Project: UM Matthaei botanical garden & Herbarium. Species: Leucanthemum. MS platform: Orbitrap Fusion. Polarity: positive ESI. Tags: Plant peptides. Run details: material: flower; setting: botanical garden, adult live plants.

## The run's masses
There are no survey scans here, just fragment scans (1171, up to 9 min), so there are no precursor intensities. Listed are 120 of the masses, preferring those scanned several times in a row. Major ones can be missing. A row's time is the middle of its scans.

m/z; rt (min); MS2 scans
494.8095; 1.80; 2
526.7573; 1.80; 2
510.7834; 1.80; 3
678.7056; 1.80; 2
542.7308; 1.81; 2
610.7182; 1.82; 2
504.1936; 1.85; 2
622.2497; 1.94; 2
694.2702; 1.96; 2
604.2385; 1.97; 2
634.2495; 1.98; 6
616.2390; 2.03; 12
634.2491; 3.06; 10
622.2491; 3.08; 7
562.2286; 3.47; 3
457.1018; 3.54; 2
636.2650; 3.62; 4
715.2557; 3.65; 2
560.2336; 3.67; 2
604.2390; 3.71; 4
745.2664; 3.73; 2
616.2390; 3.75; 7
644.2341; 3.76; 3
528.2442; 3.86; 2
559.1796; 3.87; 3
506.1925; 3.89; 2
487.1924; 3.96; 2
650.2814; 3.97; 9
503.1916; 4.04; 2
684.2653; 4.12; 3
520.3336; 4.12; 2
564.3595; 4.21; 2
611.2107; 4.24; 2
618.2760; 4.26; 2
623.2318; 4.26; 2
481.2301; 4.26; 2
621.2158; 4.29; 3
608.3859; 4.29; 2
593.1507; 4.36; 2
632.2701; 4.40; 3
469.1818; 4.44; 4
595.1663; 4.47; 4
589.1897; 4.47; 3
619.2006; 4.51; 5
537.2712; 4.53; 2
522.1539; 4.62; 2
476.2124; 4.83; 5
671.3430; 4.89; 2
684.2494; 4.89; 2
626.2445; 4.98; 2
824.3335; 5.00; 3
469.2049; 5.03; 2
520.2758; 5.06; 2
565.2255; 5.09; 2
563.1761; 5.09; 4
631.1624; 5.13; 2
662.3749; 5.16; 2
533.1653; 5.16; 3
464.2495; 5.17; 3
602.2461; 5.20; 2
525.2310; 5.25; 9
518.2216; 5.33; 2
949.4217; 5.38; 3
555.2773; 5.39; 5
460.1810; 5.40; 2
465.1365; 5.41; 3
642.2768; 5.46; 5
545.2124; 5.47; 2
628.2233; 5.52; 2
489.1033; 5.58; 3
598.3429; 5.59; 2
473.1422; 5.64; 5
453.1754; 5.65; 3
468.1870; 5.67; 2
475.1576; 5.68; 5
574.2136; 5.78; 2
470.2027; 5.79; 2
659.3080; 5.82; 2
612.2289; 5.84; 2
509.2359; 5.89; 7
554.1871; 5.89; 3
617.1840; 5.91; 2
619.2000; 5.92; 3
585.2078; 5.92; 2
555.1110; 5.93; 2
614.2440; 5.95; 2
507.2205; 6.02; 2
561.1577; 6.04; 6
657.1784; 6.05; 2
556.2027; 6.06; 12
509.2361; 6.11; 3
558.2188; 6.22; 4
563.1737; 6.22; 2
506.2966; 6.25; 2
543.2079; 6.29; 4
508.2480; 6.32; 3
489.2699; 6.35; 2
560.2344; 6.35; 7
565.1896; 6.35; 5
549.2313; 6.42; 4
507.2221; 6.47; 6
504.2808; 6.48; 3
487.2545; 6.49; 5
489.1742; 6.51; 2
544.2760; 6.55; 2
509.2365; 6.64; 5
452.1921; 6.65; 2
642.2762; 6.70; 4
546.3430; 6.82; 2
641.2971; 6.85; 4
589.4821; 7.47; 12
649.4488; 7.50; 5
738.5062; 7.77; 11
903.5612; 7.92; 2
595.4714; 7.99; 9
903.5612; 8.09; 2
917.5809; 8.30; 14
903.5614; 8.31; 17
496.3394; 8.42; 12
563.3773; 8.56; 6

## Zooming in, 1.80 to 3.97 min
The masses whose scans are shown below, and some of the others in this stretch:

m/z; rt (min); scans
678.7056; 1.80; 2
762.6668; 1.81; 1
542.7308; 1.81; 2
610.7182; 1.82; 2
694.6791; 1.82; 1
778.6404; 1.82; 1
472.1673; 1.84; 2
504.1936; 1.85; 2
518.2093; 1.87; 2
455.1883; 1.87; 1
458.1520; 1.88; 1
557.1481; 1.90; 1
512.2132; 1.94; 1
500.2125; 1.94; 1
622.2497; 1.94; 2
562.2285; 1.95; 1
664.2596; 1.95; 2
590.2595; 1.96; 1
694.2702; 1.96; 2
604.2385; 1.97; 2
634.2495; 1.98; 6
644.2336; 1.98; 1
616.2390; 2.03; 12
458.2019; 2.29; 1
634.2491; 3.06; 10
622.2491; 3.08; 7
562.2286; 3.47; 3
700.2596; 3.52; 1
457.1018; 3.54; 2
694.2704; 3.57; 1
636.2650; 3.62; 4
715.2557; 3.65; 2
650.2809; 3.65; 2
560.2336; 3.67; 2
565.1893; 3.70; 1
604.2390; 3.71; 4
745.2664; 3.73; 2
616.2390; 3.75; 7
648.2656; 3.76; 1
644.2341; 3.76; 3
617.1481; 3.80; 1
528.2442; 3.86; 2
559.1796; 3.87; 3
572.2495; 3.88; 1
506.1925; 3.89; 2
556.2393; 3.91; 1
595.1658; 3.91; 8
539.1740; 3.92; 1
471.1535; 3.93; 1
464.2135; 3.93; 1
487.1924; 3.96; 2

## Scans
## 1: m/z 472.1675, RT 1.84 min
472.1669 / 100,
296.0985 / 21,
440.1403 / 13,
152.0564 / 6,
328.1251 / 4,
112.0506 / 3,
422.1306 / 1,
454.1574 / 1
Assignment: Ion formula probably C17H30NO14+. This ion alone may not settle the call. Confidence 0.60.
Fragment ions: 472.1669 = C17H30NO14+ (precursor) | 454.1574 = C17H28NO13+ loss of H2O | 440.1403 = C16H26NO13+ loss of CH4O | 422.1306 = C16H24NO12+ | 328.1251 = C11H22NO10+ | 296.0985 = C10H18NO9+ | 152.0564 = C4H10NO5+

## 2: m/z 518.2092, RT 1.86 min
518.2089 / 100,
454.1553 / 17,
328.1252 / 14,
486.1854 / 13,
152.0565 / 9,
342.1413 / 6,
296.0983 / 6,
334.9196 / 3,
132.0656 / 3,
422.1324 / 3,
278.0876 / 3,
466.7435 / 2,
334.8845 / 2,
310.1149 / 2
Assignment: The ion is C19H36NO15+. Confidence 0.97. Class: Organooxygen compounds. This scan alone may not settle the call.
Fragment ions: 518.2089 = C19H36NO15+ (precursor) | 486.1854 = C18H32NO14+ loss of CH4O | 454.1553 = C17H28NO13+ | 422.1324 = C16H24NO12+ | 342.1413 = C12H24NO10+ | 328.1252 = C11H22NO10+ | 310.1149 = C11H20NO9+ | 296.0983 = C10H18NO9+ | 278.0876 = C10H16NO8+ | 152.0565 = C4H10NO5+

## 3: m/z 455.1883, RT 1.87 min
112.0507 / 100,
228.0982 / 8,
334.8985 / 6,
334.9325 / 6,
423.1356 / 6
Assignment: The ion is C18H27N6O8+. This scan alone may not settle the call. Confidence 0.96.
Fragment ions: 228.0982 = C9H14N3O4+ | 112.0507 = C4H6N3O+

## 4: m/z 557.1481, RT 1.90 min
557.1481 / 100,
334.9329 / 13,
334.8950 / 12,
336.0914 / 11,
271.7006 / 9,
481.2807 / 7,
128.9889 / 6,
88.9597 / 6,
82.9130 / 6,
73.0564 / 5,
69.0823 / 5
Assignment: Ion formula probably C22H30NaO15+. This ion alone may not settle the call.

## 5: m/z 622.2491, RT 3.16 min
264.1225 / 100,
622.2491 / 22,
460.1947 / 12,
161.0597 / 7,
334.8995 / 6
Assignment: Ion formula probably C30H40NO13+. Confidence 0.68.
Fragment ions: 622.2491 = C30H40NO13+ (precursor) | 264.1225 = C14H18NO4+ | 161.0597 = C10H9O2+

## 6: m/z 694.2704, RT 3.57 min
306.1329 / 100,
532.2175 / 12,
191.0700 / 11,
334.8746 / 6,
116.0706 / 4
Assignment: Ion formula probably C31H45NNaO15+. This ion alone may not settle the call. Confidence 0.68.
Fragment ions: 191.0700 = C11H11O3+ | 116.0706 = C5H10NO2+

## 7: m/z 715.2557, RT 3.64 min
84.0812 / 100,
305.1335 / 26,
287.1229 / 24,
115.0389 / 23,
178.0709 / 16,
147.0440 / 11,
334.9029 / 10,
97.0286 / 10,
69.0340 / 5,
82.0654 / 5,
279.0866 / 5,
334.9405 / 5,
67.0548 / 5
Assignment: Small ions: 115.0389 C5H7O3+, 84.0812 C5H10N+, 82.0654 C5H8N+. Possible markers: 84.0812 (lysine or pipecolate immonium).

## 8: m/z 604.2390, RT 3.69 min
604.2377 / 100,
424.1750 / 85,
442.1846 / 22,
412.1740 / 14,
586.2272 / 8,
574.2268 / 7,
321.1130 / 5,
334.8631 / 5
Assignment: Ion formula probably C30H38NO12+. Confidence 0.85.
Fragment ions: 604.2377 = C30H38NO12+ (precursor) | 586.2272 = C30H36NO11+ loss of H2O | 574.2268 = C29H36NO11+ loss of CH2O | 442.1846 = C24H28NO7+ | 424.1750 = C24H26NO6+ | 412.1740 = C23H26NO6+ | 321.1130 = C20H17O4+

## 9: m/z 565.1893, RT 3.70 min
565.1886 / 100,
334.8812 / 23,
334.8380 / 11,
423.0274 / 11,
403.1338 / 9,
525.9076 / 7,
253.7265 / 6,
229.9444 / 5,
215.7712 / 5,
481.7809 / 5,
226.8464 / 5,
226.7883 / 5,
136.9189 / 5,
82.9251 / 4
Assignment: Ion formula probably C25H34NaO13+. This scan alone may not settle the call.

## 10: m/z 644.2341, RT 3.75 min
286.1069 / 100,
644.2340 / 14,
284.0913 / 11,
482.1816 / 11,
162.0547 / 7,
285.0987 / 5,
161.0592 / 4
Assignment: Losses from the precursor: C6H10O5 to 482.1816. Ranked ion formulas (unconfirmed): C32H38NO13+ 0.20.

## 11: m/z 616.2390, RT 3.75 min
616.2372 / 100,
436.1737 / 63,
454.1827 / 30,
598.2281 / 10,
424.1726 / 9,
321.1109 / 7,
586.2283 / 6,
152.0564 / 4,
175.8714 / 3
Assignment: Ion formula probably C31H38NO12+. Confidence 0.83.
Fragment ions: 616.2372 = C31H38NO12+ (precursor) | 598.2281 = C31H36NO11+ loss of H2O | 586.2283 = C30H36NO11+ loss of CH2O | 454.1827 = C22H30O10+• | 424.1726 = C21H28O9+• | 321.1109 = C20H17O4+ | 152.0564 = C4H10NO5+

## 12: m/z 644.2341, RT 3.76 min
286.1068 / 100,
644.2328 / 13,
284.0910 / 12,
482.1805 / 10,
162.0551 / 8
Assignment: Losses from the precursor: C6H10O5 to 482.1805. Ranked ion formulas (unconfirmed): C32H38NO13+ 0.19.

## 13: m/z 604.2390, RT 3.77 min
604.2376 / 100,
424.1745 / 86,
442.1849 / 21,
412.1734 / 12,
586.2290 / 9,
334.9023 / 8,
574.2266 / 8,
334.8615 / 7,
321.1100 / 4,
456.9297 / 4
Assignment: Ion formula probably C30H38NO12+. Confidence 0.85.
Fragment ions: 604.2376 = C30H38NO12+ (precursor) | 586.2290 = C30H36NO11+ loss of H2O | 574.2266 = C29H36NO11+ loss of CH2O | 442.1849 = C24H28NO7+ | 424.1745 = C24H26NO6+ | 321.1100 = C20H17O4+

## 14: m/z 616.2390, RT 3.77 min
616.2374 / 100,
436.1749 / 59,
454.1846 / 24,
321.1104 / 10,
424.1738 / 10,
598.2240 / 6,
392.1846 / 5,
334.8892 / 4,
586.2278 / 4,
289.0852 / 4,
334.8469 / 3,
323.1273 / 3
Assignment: Ion formula probably C31H38NO12+. Confidence 0.83.
Fragment ions: 616.2374 = C31H38NO12+ (precursor) | 586.2278 = C30H36NO11+ loss of CH2O | 454.1846 = C25H28NO7+ | 436.1749 = C25H26NO6+ | 392.1846 = C24H26NO4+ | 323.1273 = C20H19O4+ | 321.1104 = C20H17O4+ | 289.0852 = C19H13O3+

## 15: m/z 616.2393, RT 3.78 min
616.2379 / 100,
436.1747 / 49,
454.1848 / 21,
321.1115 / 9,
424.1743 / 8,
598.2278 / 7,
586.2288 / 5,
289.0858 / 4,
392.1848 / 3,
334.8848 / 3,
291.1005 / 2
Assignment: Ion formula probably C31H38NO12+. Confidence 0.83.
Fragment ions: 616.2379 = C31H38NO12+ (precursor) | 598.2278 = C31H36NO11+ loss of H2O | 586.2288 = C30H36NO11+ loss of CH2O | 454.1848 = C25H28NO7+ | 436.1747 = C25H26NO6+ | 424.1743 = C24H26NO6+ | 392.1848 = C24H26NO4+ | 321.1115 = C20H17O4+ | 291.1005 = C19H15O3+ | 289.0858 = C19H13O3+

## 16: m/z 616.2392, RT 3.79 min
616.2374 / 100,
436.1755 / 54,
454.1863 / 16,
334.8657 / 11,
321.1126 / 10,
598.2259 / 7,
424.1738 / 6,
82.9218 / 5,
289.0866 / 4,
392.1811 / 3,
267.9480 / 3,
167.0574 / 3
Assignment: Ion formula probably C31H38NO12+. Confidence 0.83.
Fragment ions: 616.2374 = C31H38NO12+ (precursor) | 598.2259 = C31H36NO11+ loss of H2O | 454.1863 = C25H28NO7+ | 436.1755 = C25H26NO6+ | 321.1126 = C20H17O4+ | 289.0866 = C19H13O3+

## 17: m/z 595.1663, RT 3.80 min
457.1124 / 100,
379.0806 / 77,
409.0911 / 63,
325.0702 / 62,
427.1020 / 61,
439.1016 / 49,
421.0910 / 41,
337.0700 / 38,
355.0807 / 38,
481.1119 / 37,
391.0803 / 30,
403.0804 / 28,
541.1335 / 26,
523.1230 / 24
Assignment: Level 2: Vicenin 2 | C27H30O15 | [M+H]+ | O=c1cc(-c2ccc(O)cc2)oc2c(C3OC(CO)C(O)C(O)C3O)c(O)c(C3OC(CO)C(O)C(O)C3O)c(O)c12. Class: Phenylpropanoids and polyketides / Flavonoids.
Fragment ions: 541.1335 = C27H25O12+ loss of 3 H2O | 523.1230 = C27H23O11+ | 481.1119 = C25H21O10+ | 457.1124 = C23H21O10+ | 427.1020 = C22H19O9+ | 355.0807 = C19H15O7+ | 337.0700 = C19H13O6+ | 325.0702 = C18H13O6+

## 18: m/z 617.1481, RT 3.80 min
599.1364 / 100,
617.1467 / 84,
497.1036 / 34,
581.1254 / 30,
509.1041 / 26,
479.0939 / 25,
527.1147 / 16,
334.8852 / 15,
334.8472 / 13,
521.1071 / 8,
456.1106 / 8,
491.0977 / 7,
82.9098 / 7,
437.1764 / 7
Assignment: Likely Vicenin 2, O=c1cc(-c2ccc(O)cc2)oc2c(C3OC(CO)C(O)C(O)C3O)c(O)c(C3OC(CO)C(O)C(O)C3O)c(O)c12 (C27H30O15, [M+Na]+). Confidence 0.80. Class: Flavonoids.
Fragment ions: 617.1467 = C27H30NaO15+ (precursor) | 599.1364 = C27H28NaO14+ loss of H2O | 527.1147 = C24H24NaO12+ loss of C3H6O3 | 509.1041 = C24H22NaO11+ | 497.1036 = C23H22NaO11+ | 479.0939 = C23H20NaO10+
Ranked candidates for C27H30O15 [M+Na]+: Vicenin 2, O=c1cc(-c2ccc(O)cc2)oc2c(C3OC(CO)C(O)C(O)C3O)c(O)c(C3OC(CO)C(O)C(O)C3O)c(O)c12: 80% | O=c1c(-c2ccc(O)cc2)coc2c(C3OC(CO)C(O)C(O)C3O)c(O)c(C3OC(CO)C(O)C(O)C3O)c(O)c12: 4% | not listed: 16%

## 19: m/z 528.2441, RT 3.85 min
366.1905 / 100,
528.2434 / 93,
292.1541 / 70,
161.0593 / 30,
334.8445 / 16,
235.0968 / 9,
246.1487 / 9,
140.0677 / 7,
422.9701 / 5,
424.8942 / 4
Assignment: Likely formula C25H37NO11 ([M+H]+, ion C25H38NO11+). This scan alone may not settle the call. Confidence 0.80.
Fragment ions: 528.2434 = C25H38NO11+ (precursor) | 366.1905 = C19H28NO6+ | 292.1541 = C16H22NO4+ | 246.1487 = C15H20NO2+ | 235.0968 = C13H15O4+ | 161.0593 = C10H9O2+
Ranked candidates for C25H37NO11 [M+H]+: C=CC1C(OC2OC(CO)C(O)C(O)C2O)OC=C(C(=O)OC)C1C=CC1CCCN1CCCC(=O)O (in silico): 10% | not listed: 90%

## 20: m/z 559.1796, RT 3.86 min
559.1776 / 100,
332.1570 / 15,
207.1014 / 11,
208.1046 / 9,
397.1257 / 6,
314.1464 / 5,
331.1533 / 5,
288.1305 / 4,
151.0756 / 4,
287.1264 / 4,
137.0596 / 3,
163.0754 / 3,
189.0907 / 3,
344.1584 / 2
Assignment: Ion formula probably C26H32NaO12+. This scan alone may not settle the call. Confidence 0.73.
Fragment ions: 559.1776 = C26H32NaO12+ (precursor) | 397.1257 = C20H22NaO7+ | 344.1584 = C18H25NaO5+• | 207.1014 = C12H15O3+ | 189.0907 = C12H13O2+ | 163.0754 = C10H11O2+ | 151.0756 = C9H11O2+ | 137.0596 = C8H9O2+
Ranked candidates for C26H32O12 [M+Na]+: CC(C)(O)CCc1c(OC2OC(CO)C(O)C(O)C2O)cc(O)c2c1OC(c1ccc(O)cc1)C(O)C2=O: 6% | CC(C)(O)CCc1c(OC2OC(CO)C(O)C(O)C2O)cc2c(c1O)C(=O)C(O)C(c1ccc(O)cc1)O2: 4% | not listed: 90%

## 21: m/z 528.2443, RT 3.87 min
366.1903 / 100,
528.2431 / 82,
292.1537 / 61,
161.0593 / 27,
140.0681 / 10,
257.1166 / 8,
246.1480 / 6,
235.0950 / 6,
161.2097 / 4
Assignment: Likely formula C25H37NO11 ([M+H]+, ion C25H38NO11+). This scan alone may not settle the call. Confidence 0.84.
Fragment ions: 528.2431 = C25H38NO11+ (precursor) | 366.1903 = C19H28NO6+ | 292.1537 = C16H22NO4+ | 257.1166 = C16H17O3+ | 246.1480 = C15H20NO2+ | 235.0950 = C13H15O4+ | 161.0593 = C10H9O2+
Ranked candidates for C25H37NO11 [M+H]+: C=CC1C(OC2OC(CO)C(O)C(O)C2O)OC=C(C(=O)OC)C1C=CC1CCCN1CCCC(=O)O (in silico): 10% | not listed: 90%

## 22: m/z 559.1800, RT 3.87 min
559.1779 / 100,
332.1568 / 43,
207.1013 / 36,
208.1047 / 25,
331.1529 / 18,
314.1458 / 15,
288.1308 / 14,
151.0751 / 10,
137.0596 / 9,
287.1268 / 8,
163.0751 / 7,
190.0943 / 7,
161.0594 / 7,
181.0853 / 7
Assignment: Ion formula probably C26H32NaO12+. This scan alone may not settle the call. Confidence 0.69.
Fragment ions: 559.1779 = C26H32NaO12+ (precursor) | 207.1013 = C12H15O3+ | 181.0853 = C10H13O3+ | 163.0751 = C10H11O2+ | 161.0594 = C10H9O2+ | 151.0751 = C9H11O2+ | 137.0596 = C8H9O2+
Ranked candidates for C26H32O12 [M+Na]+: CC(C)(O)CCc1c(OC2OC(CO)C(O)C(O)C2O)cc(O)c2c1OC(c1ccc(O)cc1)C(O)C2=O: 6% | CC(C)(O)CCc1c(OC2OC(CO)C(O)C(O)C2O)cc2c(c1O)C(=O)C(O)C(c1ccc(O)cc1)O2: 4% | not listed: 90%

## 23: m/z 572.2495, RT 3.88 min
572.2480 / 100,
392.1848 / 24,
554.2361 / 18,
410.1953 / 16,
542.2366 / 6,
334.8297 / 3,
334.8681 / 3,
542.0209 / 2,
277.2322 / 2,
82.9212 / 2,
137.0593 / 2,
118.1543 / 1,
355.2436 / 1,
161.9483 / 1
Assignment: Likely formula C30H37NO10 ([M+H]+, ion C30H38NO10+). Confidence 0.86.
Fragment ions: 572.2480 = C30H38NO10+ (precursor) | 554.2361 = C30H36NO9+ loss of H2O | 542.2366 = C29H36NO9+ loss of CH2O | 410.1953 = C24H28NO5+ | 392.1848 = C24H26NO4+ | 355.2436 = C27H31+ | 137.0593 = C8H9O2+

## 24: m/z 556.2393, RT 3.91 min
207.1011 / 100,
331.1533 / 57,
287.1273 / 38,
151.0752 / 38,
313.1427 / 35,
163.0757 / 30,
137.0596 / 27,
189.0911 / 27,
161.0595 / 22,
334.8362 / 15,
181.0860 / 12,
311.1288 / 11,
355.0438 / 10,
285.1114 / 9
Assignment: Ion formula probably C26H38NO12+. Confidence 0.65.
Fragment ions: 331.1533 = C19H23O5+ | 313.1427 = C19H21O4+ | 287.1273 = C17H19O4+ | 285.1114 = C17H17O4+ | 207.1011 = C12H15O3+ | 189.0911 = C12H13O2+ | 181.0860 = C10H13O3+ | 163.0757 = C10H11O2+ | 161.0595 = C10H9O2+ | 151.0752 = C9H11O2+ | 137.0596 = C8H9O2+
Ranked candidates for C26H34O12 [M+NH4]+: bidenlignaside B, COc1cc(C(O)CC(O)c2cc(C=CCOC3OC(CO)C(O)C(O)C3O)cc(OC)c2O)ccc1O: 11% | COc1cc(C(O)C(CO)Oc2ccc(C=CCOC3OC(CO)C(O)C(O)C3O)cc2OC)ccc1O: 7% | COc1cc(C=CCO)cc(OC(CO)C(OC2OC(CO)C(O)C(O)C2O)c2ccc(O)c(OC)c2)c1: 4% | not listed: 78%

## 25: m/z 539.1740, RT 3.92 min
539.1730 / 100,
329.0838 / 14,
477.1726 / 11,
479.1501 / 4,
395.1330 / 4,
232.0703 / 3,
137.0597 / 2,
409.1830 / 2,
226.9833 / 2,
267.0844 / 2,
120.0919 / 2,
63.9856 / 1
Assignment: Tentatively COc1cc(C=CCO)cc(OC)c1OC1OC(COC(=O)CC(C)(O)CC(=O)O)C(O)C(O)C1O or a related isomer (C23H32O13, [M+Na]+). Confidence 0.55. Class: Saccharolipids.
Fragment ions: 539.1730 = C23H32NaO13+ (precursor) | 479.1501 = C21H28NaO11+ loss of C2H4O2 | 477.1726 = C22H30NaO10+ loss of CH2O3 | 409.1830 = C19H30NaO8+ | 329.0838 = C12H18NaO9+ | 267.0844 = C11H16NaO6+ | 232.0703 = C11H13NaO4+• | 137.0597 = C8H9O2+

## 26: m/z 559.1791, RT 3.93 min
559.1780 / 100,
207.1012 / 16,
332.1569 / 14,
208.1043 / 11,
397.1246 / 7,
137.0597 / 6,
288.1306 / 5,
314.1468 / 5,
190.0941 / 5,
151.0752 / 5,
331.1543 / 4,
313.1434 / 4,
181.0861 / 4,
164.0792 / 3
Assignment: Ion formula probably C26H32NaO12+. This scan alone may not settle the call. Confidence 0.76.
Fragment ions: 559.1780 = C26H32NaO12+ (precursor) | 397.1246 = C20H22NaO7+ | 207.1012 = C12H15O3+ | 181.0861 = C10H13O3+ | 151.0752 = C9H11O2+ | 137.0597 = C8H9O2+
Ranked candidates for C26H32O12 [M+Na]+: CC(C)(O)CCc1c(OC2OC(CO)C(O)C(O)C2O)cc(O)c2c1OC(c1ccc(O)cc1)C(O)C2=O: 7% | CC(C)(O)CCc1c(OC2OC(CO)C(O)C(O)C2O)cc2c(c1O)C(=O)C(O)C(c1ccc(O)cc1)O2: 4% | not listed: 89%

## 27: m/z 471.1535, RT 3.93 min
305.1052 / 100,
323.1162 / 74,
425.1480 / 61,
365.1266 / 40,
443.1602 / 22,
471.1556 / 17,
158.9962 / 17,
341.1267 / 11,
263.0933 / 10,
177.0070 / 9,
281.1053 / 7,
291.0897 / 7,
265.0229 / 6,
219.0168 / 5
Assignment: Ion formula probably C21H27O12+. This scan alone may not settle the call.

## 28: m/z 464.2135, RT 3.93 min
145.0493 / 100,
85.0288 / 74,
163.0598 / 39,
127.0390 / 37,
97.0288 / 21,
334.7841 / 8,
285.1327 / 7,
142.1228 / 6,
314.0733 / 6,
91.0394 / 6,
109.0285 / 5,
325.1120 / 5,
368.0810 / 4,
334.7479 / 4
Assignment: The ion is C20H34NO11+. Confidence 1.00. Class: Organooxygen compounds.
Fragment ions: 325.1120 = C12H21O10+ | 314.0733 = C9H16NO11+ | 285.1327 = C14H21O6+ | 163.0598 = C6H11O5+ | 145.0493 = C6H9O4+ | 127.0390 = C6H7O3+ | 109.0285 = C6H5O2+ | 97.0288 = C5H5O2+ | 91.0394 = C3H7O3+ | 85.0288 = C4H5O2+

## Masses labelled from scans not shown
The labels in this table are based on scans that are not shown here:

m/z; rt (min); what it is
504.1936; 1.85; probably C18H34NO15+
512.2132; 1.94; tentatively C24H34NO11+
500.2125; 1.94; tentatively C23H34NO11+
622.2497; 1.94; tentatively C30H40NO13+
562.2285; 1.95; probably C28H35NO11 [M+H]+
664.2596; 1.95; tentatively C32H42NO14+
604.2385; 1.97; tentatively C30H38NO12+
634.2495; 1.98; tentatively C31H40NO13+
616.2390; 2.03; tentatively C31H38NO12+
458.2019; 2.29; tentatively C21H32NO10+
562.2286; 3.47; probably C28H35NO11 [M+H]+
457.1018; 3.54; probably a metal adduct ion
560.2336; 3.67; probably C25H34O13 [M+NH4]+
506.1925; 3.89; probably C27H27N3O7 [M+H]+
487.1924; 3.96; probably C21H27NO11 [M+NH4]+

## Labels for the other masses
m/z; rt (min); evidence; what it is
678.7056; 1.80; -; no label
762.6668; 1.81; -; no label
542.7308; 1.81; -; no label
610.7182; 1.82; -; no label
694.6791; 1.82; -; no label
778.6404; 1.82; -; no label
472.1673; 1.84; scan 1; tentatively C17H30NO14+
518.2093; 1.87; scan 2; probably C19H36NO15+
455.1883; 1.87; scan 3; probably C18H27N6O8+
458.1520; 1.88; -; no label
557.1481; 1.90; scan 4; tentatively C22H30NaO15+
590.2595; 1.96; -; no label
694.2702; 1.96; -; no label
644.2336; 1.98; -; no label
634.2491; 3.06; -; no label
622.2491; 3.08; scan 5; tentatively C30H40NO13+
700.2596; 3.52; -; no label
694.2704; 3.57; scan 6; tentatively C31H45NNaO15+
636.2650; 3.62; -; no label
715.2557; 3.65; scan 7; no label
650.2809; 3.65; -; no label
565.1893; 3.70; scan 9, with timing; probably [M+Na]+ of the molecule that gives 560.2336 (C25H34O13)
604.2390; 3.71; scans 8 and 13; tentatively C30H38NO12+
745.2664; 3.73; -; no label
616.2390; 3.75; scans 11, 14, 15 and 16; tentatively C31H38NO12+
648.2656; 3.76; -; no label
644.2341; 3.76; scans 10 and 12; no label
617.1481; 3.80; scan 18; likely Vicenin 2, C27H30O15 [M+Na]+
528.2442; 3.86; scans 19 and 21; probably C25H37NO11 [M+H]+
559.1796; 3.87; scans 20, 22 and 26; tentatively C26H32NaO12+
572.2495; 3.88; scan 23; probably C30H37NO10 [M+H]+
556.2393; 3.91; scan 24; tentatively C26H38NO12+
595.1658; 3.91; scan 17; putatively Vicenin 2, C27H30O15 [M+H]+
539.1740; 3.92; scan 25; tentatively COc1cc(C=CCO)cc(OC)c1OC1OC(COC(=O)CC(C)(O)CC(=O)O)C(O)C(O)C1O or an isomer, C23H32O13 [M+Na]+
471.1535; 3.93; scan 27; tentatively C21H27O12+
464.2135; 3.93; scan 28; C20H34NO11+

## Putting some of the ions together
- At 3.67 min, 2 masses probably come from one molecule, C25H34O13: 560.2336 [M+NH4]+ and 565.1893 [M+Na]+.